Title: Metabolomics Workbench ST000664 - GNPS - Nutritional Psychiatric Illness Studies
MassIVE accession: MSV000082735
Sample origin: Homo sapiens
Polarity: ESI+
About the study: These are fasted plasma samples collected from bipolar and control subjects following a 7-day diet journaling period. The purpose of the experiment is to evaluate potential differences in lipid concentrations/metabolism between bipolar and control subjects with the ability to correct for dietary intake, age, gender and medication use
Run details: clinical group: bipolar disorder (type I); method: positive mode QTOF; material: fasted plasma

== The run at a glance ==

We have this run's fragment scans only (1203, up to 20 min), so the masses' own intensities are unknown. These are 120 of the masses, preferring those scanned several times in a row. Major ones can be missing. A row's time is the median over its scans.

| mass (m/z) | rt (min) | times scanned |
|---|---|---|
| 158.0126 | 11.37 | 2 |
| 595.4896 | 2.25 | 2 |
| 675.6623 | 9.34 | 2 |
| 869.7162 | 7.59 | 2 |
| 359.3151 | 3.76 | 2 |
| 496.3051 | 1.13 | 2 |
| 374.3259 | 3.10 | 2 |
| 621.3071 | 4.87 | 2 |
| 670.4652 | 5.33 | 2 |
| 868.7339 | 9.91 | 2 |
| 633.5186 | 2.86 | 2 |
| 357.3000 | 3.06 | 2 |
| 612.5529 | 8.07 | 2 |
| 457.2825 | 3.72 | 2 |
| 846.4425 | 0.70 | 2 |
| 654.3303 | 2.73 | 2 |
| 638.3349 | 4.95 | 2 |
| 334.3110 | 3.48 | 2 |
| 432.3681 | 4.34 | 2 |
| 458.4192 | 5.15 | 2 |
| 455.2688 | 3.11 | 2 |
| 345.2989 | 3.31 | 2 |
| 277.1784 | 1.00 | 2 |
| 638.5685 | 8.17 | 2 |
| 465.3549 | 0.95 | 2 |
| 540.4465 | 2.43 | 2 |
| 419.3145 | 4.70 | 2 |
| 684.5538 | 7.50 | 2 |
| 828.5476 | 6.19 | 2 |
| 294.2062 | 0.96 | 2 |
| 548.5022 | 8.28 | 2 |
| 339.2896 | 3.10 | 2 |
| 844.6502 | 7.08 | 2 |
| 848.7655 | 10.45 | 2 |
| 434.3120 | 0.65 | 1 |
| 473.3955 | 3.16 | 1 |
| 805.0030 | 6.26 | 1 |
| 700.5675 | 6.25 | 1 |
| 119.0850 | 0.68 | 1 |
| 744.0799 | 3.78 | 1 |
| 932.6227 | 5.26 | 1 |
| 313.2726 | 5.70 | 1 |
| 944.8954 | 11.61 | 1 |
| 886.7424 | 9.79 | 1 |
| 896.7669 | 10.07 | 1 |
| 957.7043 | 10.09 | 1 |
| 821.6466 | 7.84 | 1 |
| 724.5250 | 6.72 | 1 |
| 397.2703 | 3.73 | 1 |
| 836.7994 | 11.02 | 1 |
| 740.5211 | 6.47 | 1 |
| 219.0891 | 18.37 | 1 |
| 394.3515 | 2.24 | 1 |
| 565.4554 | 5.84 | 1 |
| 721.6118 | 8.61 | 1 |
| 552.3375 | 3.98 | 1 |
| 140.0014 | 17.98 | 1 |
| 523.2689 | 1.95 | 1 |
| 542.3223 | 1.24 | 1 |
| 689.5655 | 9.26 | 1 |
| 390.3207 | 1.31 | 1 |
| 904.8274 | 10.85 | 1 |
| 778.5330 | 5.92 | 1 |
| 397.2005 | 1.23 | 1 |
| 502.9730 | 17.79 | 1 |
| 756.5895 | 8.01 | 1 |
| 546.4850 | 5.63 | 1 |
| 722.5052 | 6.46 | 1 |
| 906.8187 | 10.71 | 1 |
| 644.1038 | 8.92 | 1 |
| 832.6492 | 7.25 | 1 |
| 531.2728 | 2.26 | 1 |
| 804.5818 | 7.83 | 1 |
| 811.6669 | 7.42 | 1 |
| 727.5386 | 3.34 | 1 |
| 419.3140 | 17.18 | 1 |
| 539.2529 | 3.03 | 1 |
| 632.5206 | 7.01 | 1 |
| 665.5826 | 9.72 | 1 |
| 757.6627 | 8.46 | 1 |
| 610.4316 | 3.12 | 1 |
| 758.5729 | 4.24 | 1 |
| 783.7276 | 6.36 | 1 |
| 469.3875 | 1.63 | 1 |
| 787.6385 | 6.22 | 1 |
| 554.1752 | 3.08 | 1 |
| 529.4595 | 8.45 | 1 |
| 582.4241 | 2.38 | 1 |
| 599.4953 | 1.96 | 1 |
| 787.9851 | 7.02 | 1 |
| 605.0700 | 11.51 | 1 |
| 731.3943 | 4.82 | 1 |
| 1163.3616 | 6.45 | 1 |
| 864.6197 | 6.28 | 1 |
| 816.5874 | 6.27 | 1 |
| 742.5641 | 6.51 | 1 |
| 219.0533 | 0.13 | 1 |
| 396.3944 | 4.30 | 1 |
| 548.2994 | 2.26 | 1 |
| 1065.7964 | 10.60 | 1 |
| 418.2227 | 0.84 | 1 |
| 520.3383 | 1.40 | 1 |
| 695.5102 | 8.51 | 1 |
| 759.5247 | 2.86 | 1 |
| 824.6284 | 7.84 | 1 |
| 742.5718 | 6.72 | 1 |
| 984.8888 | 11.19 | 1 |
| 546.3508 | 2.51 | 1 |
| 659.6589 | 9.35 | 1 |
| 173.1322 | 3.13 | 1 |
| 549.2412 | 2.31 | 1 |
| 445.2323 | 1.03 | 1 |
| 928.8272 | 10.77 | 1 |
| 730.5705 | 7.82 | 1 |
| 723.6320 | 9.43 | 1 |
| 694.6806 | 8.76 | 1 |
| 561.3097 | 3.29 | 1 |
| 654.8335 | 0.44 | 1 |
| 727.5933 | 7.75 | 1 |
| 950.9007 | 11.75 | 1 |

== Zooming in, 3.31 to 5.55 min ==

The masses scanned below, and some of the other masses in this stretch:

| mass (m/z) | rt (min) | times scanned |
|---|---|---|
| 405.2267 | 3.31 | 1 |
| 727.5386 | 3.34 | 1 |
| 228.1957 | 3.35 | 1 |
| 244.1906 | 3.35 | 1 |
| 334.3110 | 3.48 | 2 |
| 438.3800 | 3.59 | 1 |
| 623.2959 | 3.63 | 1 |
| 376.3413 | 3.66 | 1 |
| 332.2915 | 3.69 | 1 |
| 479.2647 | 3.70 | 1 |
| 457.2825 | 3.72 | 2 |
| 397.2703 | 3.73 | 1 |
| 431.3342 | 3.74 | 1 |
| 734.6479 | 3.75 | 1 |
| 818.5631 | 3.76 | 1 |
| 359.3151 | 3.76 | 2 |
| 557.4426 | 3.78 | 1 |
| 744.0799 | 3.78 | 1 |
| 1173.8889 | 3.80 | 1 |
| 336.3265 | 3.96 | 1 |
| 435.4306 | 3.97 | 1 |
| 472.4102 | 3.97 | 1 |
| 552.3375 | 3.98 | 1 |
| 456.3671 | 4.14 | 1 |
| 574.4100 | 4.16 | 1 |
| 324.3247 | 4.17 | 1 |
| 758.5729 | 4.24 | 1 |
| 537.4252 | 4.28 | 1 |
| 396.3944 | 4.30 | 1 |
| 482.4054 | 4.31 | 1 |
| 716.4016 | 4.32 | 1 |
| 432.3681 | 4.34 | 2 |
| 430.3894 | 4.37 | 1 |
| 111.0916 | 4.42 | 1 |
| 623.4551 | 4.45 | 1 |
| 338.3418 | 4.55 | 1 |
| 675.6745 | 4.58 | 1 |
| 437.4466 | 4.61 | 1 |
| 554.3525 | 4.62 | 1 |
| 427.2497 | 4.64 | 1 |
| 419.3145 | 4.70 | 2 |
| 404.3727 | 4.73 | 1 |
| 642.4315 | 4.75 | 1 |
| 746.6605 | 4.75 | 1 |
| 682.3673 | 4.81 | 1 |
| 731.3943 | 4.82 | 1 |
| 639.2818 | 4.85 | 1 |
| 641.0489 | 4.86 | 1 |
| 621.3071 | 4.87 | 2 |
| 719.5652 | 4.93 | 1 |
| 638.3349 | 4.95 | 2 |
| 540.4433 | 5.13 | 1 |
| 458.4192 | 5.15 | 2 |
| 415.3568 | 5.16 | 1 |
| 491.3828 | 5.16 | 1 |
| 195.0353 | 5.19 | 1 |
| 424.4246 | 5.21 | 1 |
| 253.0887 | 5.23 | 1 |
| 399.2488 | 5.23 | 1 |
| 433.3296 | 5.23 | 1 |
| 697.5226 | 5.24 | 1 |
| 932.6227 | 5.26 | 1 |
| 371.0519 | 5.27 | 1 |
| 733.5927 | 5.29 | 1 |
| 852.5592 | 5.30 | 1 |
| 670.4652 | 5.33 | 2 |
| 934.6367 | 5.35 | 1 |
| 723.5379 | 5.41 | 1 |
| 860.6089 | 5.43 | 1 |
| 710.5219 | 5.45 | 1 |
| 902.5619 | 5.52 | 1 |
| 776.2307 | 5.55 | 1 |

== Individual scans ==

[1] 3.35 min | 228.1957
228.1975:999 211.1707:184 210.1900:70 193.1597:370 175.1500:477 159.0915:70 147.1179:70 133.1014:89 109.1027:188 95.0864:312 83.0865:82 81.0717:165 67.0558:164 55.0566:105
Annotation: Composition C13H26NO2+; not identified further. Class: Fatty Acyls.
Peaks:
  67.0558: C5H7+ (C8H19NO2 lost)
  83.0865: C6H11+ (C7H15NO2 lost)
  95.0864: C7H11+ (C6H15NO2 lost)
  109.1027: C8H13+ (C5H13NO2 lost)
  133.1014: C10H13+
  147.1179: C11H15+
  175.1500: C13H19+ (2 H2O + NH3 lost)
  193.1597: C13H21O+ (H2O + NH3 lost)
  211.1707: C13H23O2+ (NH3 lost)
  228.1975: precursor

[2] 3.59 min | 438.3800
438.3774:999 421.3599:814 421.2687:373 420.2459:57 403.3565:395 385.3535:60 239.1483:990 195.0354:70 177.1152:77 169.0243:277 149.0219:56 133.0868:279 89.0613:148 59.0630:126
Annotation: Tentative composition C23H52NO6+. This scan alone may not settle the call.

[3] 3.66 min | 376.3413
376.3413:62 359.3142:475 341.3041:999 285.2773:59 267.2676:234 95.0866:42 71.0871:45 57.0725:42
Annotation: Likely formula C21H42O4 ([M+NH4]+, ion C21H46NO4+). Class: Glycerolipids.
Peaks:
  71.0871: C5H11+
  95.0866: C7H11+
  267.2676: C18H35O+
  285.2773: C18H37O2+ (C3H9NO2 lost)
  341.3041: C21H41O3+ (H2O + NH3 lost)
  359.3142: C21H43O4+ (NH3 lost)
  376.3413: precursor

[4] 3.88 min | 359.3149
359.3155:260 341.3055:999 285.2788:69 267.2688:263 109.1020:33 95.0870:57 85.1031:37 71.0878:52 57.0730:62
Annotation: C21H42O4, [M+H]+: MG 18:0 or an isomer (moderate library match). Belongs to monoacylglycerol.
Peaks:
  95.0870: C7H11+
  109.1020: C8H13+
  267.2688: C18H35O+ (C3H8O3 lost)
  285.2788: C18H37O2+ (C3H6O2 lost)
  341.3055: C21H41O3+ (H2O lost)
  359.3155: precursor

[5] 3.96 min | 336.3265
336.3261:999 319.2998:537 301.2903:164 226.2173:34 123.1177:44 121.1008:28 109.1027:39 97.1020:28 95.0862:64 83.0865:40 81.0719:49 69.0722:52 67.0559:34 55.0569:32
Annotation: Composition C22H42NO+; not identified further.
Peaks:
  83.0865: C6H11+
  95.0862: C7H11+
  97.1020: C7H13+
  109.1027: C8H13+
  121.1008: C9H13+
  123.1177: C9H15+
  226.2173: C14H28NO+ (C8H14 lost)
  301.2903: C22H37+ (H2O + NH3 lost)
  319.2998: C22H39O+ (NH3 lost)
  336.3261: precursor

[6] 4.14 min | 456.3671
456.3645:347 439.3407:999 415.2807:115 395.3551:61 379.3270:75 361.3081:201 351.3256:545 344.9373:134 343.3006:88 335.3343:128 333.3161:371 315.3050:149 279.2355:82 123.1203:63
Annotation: Likely formula C26H46O5 ([M+NH4]+, ion C26H50NO5+).
Structure candidates for C26H46O5 [M+NH4]+, most likely first:
  CCCCCCCCCCCCCCCCCC=C1CC(CO)(COC(C)=O)OC1=O: 46%
  something else: 54%
Peaks:
  315.3050: C23H39+
  333.3161: C23H41O+ (C3H9NO4 lost)
  335.3343: C23H43O+ (C3H7NO4 lost)
  343.3006: C24H39O+
  351.3256: C23H43O2+ (C3H7NO3 lost)
  361.3081: C24H41O2+
  395.3551: C25H47O3+ (CH3NO2 lost)
  439.3407: C26H47O5+ (NH3 lost)
  456.3645: precursor

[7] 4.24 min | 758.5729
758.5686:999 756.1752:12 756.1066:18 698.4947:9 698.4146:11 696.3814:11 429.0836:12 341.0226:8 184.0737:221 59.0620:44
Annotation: Likely formula C42H80NO8P ([M+H]+, ion C42H81NO8P+). This scan alone may not settle the call.
Peaks:
  184.0737: C5H15NO4P+
  758.5686: precursor

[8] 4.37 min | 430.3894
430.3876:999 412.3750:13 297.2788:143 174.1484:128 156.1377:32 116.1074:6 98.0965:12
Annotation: Likely formula C25H51NO4 ([M+H]+, ion C25H52NO4+). Class: Fatty Acyls.
Structure candidates for C25H51NO4 [M+H]+, most likely first:
  CCCCCCCCCCCCCCCC(=O)OC(C)CN(CC(C)O)CC(C)O (in silico): 17%
  something else: 83%
Peaks:
  98.0965: C6H12N+
  156.1377: C9H18NO+
  174.1484: C9H20NO2+
  297.2788: C19H37O2+ (C6H15NO2 lost)
  430.3876: precursor

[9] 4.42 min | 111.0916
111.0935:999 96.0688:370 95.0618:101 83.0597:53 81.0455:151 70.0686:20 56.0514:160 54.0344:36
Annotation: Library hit: 2-Ethyl-4-methyl-1H-imidazole; C6H10N2; [M+H]+; CCc1nc(C)c[nH]1. (Organoheterocyclic compounds > Azoles).
Peaks:
  81.0455: C4H5N2+ (C2H6 lost)
  83.0597: C4H7N2+ (C2H4 lost)
  95.0618: C5H7N2+ (CH4 lost)

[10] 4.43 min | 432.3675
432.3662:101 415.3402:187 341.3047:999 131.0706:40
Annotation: Likely formula C24H46O5 ([M+NH4]+, ion C24H50NO5+).
Peaks:
  341.3047: C21H41O3+ (C3H9NO2 lost)
  415.3402: C24H47O5+ (NH3 lost)
  432.3662: precursor

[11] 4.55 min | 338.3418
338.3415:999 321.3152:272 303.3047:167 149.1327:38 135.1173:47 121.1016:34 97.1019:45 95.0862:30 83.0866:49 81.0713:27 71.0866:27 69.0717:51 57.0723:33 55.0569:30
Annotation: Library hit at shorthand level: FA 22:1 amide | C22H43NO | [M+H]+. Class: fatty acid amide.
Peaks:
  71.0866: C5H11+
  81.0713: C6H9+
  83.0866: C6H11+
  95.0862: C7H11+
  97.1019: C7H13+
  121.1016: C9H13+
  135.1173: C10H15+
  149.1327: C11H17+
  303.3047: C22H39+ (H2O + NH3 lost)
  321.3152: C22H41O+ (NH3 lost)
  338.3415: precursor

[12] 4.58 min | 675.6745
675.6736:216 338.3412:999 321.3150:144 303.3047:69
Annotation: Comes out with scan 11, and together they fit one molecule, C22H43NO, as [M+H]+ there and [2M+H]+ here. That would make the ion C44H87N2O2+.
Peaks:
  303.3047: C22H39+
  321.3150: C22H41O+
  338.3412: C22H44NO+
  675.6736: precursor

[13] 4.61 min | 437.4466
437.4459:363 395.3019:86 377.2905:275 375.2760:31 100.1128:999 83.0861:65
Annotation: Likely formula C28H56N2O ([M+H]+, ion C28H57N2O+).
Peaks:
  83.0861: C6H11+
  100.1128: C6H14N+
  437.4459: precursor

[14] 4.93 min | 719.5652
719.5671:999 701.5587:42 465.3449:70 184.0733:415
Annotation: Likely formula C39H79N2O7P ([M+H]+, ion C39H80N2O7P+).
Peaks:
  184.0733: C5H15NO4P+
  465.3449: C23H50N2O5P+
  701.5587: C39H78N2O6P+ (H2O lost)
  719.5671: precursor

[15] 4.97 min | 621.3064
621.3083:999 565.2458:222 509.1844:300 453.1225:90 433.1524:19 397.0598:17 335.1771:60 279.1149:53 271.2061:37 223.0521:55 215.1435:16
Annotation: Likely formula C33H50O7P2 ([M+H]+, ion C33H51O7P2+). Class: Benzene and substituted derivatives.
Peaks:
  215.1435: C15H19O+
  223.0521: C11H12O3P+
  271.2061: C19H27O+
  397.0598: C17H19O7P2+
  433.1524: C19H31O7P2+ (C14H20 lost)
  453.1225: C21H27O7P2+ (C12H24 lost)
  509.1844: C25H35O7P2+ (C8H16 lost)
  565.2458: C29H43O7P2+ (C4H8 lost)
  621.3083: precursor

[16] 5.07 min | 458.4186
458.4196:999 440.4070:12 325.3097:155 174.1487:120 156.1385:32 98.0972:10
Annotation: Likely formula C27H55NO4 ([M+H]+, ion C27H56NO4+). Class: Fatty Acyls.
Structure candidates for C27H55NO4 [M+H]+, most likely first:
  CCCCCCCCCCCCCCCCCC(=O)OC(C)CN(CC(C)O)CC(C)O (in silico): 10%
  something else: 90%
Peaks:
  98.0972: C6H12N+
  156.1385: C9H18NO+
  174.1487: C9H20NO2+
  325.3097: C21H41O2+ (C6H15NO2 lost)
  458.4196: precursor

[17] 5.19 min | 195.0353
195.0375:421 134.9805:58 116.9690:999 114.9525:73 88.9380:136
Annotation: Likely inorganic or metal-containing ion.

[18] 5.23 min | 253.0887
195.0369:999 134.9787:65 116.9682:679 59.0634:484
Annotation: Composition C9H17O8+; not identified further. May be an in-source fragment. Some main peaks are unassigned, so the spectrum may be mixed.

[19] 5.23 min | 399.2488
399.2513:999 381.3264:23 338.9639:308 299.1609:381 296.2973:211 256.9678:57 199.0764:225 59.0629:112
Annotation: [M+H]+ of C18H39O7P; probably Tri(butoxyethyl)phosphate, CCCCOCCOP(=O)(OCCOCCCC)OCCOCCCC or a near isomer.

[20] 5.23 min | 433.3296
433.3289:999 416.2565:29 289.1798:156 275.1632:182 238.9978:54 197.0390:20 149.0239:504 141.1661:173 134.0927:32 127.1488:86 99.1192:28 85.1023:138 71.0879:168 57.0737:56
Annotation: Likely formula C27H44O4 ([M+H]+, ion C27H45O4+). Class: Benzene and substituted derivatives.
Peaks:
  85.1023: C6H13+
  127.1488: C9H19+
  149.0239: C8H5O3+
  275.1632: C17H23O3+ (C10H22O lost)
  289.1798: C18H25O3+ (C9H20O lost)
  433.3289: precursor

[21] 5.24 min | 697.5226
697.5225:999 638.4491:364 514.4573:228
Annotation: [M+Na]+ of SM 32:1;O2, C37H75N2O6P.
Peaks:
  638.4491: C34H66NNaO6P+ (C3H9N lost)
  697.5225: precursor

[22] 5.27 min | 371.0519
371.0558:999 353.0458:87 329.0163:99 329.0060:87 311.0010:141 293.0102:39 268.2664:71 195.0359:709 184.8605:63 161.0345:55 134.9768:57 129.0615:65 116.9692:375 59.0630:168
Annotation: Losses from the precursor: H2O to 353.0458, C3H6 to 329.0060.

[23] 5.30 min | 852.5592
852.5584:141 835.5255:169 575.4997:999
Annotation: Likely formula C43H79O13P ([M+NH4]+, ion C43H83NO13P+). Class: Glycerophospholipids.

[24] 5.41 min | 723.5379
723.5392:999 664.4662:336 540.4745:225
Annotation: A weak lead: SM 34:2;O2, C39H77N2O6P, [M+Na]+.
Peaks:
  664.4662: C36H68NNaO6P+ (C3H9N lost)
  723.5392: precursor

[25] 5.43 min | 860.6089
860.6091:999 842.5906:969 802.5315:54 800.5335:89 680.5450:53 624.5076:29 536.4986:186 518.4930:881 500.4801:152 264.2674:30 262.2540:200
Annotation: Composition C46H86NO13+; not identified further. Class: Sphingolipids.
Peaks:
  262.2540: C18H32N+
  518.4930: C34H64NO2+
  680.5450: C40H74NO7+ (C6H12O6 lost)
  802.5315: C42H76NO13+ (C4H10 lost)
  860.6091: precursor

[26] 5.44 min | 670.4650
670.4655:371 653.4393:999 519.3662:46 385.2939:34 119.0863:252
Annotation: Likely formula C40H60O7 ([M+NH4]+, ion C40H64NO7+).
Peaks:
  119.0863: C9H11+
  519.3662: C31H51O6+ (C9H13NO lost)
  653.4393: C40H61O7+ (NH3 lost)
  670.4655: precursor

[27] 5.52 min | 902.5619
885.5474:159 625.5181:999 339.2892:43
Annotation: Likely formula C47H81O13P ([M+NH4]+, ion C47H85NO13P+). Class: Glycerophospholipids.
Peaks:
  339.2892: C21H39O3+
  885.5474: C47H82O13P+ (NH3 lost)

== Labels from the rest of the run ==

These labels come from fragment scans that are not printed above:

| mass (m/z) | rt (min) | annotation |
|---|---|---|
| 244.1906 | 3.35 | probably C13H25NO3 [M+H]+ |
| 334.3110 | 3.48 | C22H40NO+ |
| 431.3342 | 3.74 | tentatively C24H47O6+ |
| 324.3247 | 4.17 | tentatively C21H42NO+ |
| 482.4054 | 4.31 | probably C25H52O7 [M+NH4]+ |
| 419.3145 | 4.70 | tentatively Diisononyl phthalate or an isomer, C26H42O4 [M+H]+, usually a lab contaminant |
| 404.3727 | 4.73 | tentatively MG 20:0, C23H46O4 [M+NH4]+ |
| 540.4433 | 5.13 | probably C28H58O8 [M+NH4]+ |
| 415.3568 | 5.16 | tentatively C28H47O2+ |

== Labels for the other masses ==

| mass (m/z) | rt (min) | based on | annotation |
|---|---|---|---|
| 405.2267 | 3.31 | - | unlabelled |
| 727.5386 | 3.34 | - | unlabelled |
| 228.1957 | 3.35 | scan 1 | C13H26NO2+ |
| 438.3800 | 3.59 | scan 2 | tentatively C23H52NO6+ |
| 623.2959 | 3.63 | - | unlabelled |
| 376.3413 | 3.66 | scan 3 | probably C21H42O4 [M+NH4]+ |
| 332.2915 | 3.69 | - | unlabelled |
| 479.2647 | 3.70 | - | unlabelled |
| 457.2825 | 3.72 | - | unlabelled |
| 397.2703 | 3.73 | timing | probably [M+K]+ of the molecule that gives 359.3151 (tentatively MG 18:0 or an isomer) |
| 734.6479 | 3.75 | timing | probably [2M+NH4]+ of the molecule that gives 359.3151 (tentatively MG 18:0 or an isomer) |
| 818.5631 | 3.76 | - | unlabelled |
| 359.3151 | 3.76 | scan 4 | tentatively MG 18:0 or an isomer, C21H42O4 [M+H]+ |
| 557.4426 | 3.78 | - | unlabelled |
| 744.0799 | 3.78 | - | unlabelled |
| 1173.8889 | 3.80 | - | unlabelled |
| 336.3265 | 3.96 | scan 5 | C22H42NO+ |
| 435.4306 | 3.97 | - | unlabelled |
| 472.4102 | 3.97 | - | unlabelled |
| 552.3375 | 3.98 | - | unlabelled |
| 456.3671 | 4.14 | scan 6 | probably C26H46O5 [M+NH4]+ |
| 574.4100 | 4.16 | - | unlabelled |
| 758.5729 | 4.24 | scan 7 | probably C42H80NO8P [M+H]+ |
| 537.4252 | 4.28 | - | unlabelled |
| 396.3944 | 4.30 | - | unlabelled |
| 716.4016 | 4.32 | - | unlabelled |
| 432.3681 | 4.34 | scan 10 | probably C24H46O5 [M+NH4]+ |
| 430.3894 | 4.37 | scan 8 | probably C25H51NO4 [M+H]+ |
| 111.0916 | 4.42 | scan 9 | putatively 2-Ethyl-4-methyl-1H-imidazole, C6H10N2 [M+H]+ |
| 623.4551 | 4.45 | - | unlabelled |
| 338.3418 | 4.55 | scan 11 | putatively FA 22:1 amide, C22H43NO [M+H]+, usually a lab contaminant |
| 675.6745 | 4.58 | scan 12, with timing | probably [2M+H]+ of the molecule that gives 338.3418 (putatively FA 22:1 amide), usually a lab contaminant |
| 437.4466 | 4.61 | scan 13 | probably C28H56N2O [M+H]+ |
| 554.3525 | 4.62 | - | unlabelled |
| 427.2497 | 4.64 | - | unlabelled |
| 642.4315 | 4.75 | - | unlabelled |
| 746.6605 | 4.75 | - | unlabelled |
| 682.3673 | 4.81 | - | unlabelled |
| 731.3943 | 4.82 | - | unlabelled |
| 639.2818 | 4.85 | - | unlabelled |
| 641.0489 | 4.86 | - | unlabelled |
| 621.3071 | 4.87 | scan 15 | probably C33H50O7P2 [M+H]+ |
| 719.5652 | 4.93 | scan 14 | probably C39H79N2O7P [M+H]+ |
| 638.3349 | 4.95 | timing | probably [M+NH4]+ of the molecule that gives 621.3071 (C33H50O7P2) |
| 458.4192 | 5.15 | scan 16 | probably C27H55NO4 [M+H]+ |
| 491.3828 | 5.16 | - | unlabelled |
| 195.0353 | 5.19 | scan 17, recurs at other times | probably an inorganic or metal-containing ion (perhaps background, or a peak's tail) |
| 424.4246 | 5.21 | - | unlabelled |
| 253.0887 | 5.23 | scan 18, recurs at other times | probably C9H17O8+ (the spectrum may be mixed) (perhaps background, or a peak's tail) |
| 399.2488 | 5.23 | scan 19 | likely Tri(butoxyethyl)phosphate or an isomer, C18H39O7P [M+H]+, usually a lab contaminant |
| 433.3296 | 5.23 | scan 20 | probably C27H44O4 [M+H]+ |
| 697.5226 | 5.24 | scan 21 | SM 32:1;O2, C37H75N2O6P [M+Na]+ |
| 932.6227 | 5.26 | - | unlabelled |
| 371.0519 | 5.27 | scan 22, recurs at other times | unlabelled (perhaps background, or a peak's tail) |
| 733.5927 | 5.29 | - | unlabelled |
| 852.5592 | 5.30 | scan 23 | probably C43H79O13P [M+NH4]+ |
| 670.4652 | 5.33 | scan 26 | probably C40H60O7 [M+NH4]+ |
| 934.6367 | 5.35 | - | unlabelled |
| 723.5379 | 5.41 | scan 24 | tentatively SM 34:2;O2, C39H77N2O6P [M+Na]+ |
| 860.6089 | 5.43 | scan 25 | C46H86NO13+ |
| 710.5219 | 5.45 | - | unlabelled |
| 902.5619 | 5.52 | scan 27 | probably C47H81O13P [M+NH4]+ |
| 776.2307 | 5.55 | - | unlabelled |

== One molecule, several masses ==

- At 3.76 min, 3 masses probably come from one molecule, tentatively MG 18:0 or an isomer (C21H42O4): 359.3151 [M+H]+, 397.2703 [M+K]+ and 734.6479 [2M+NH4]+.
- At 4.55 min, 2 masses probably come from one molecule, putatively FA 22:1 amide (C22H43NO), usually a lab contaminant: 338.3418 [M+H]+ and 675.6745 [2M+H]+.
- At 4.87 min, 2 masses probably come from one molecule, C33H50O7P2: 621.3071 [M+H]+ and 638.3349 [M+NH4]+.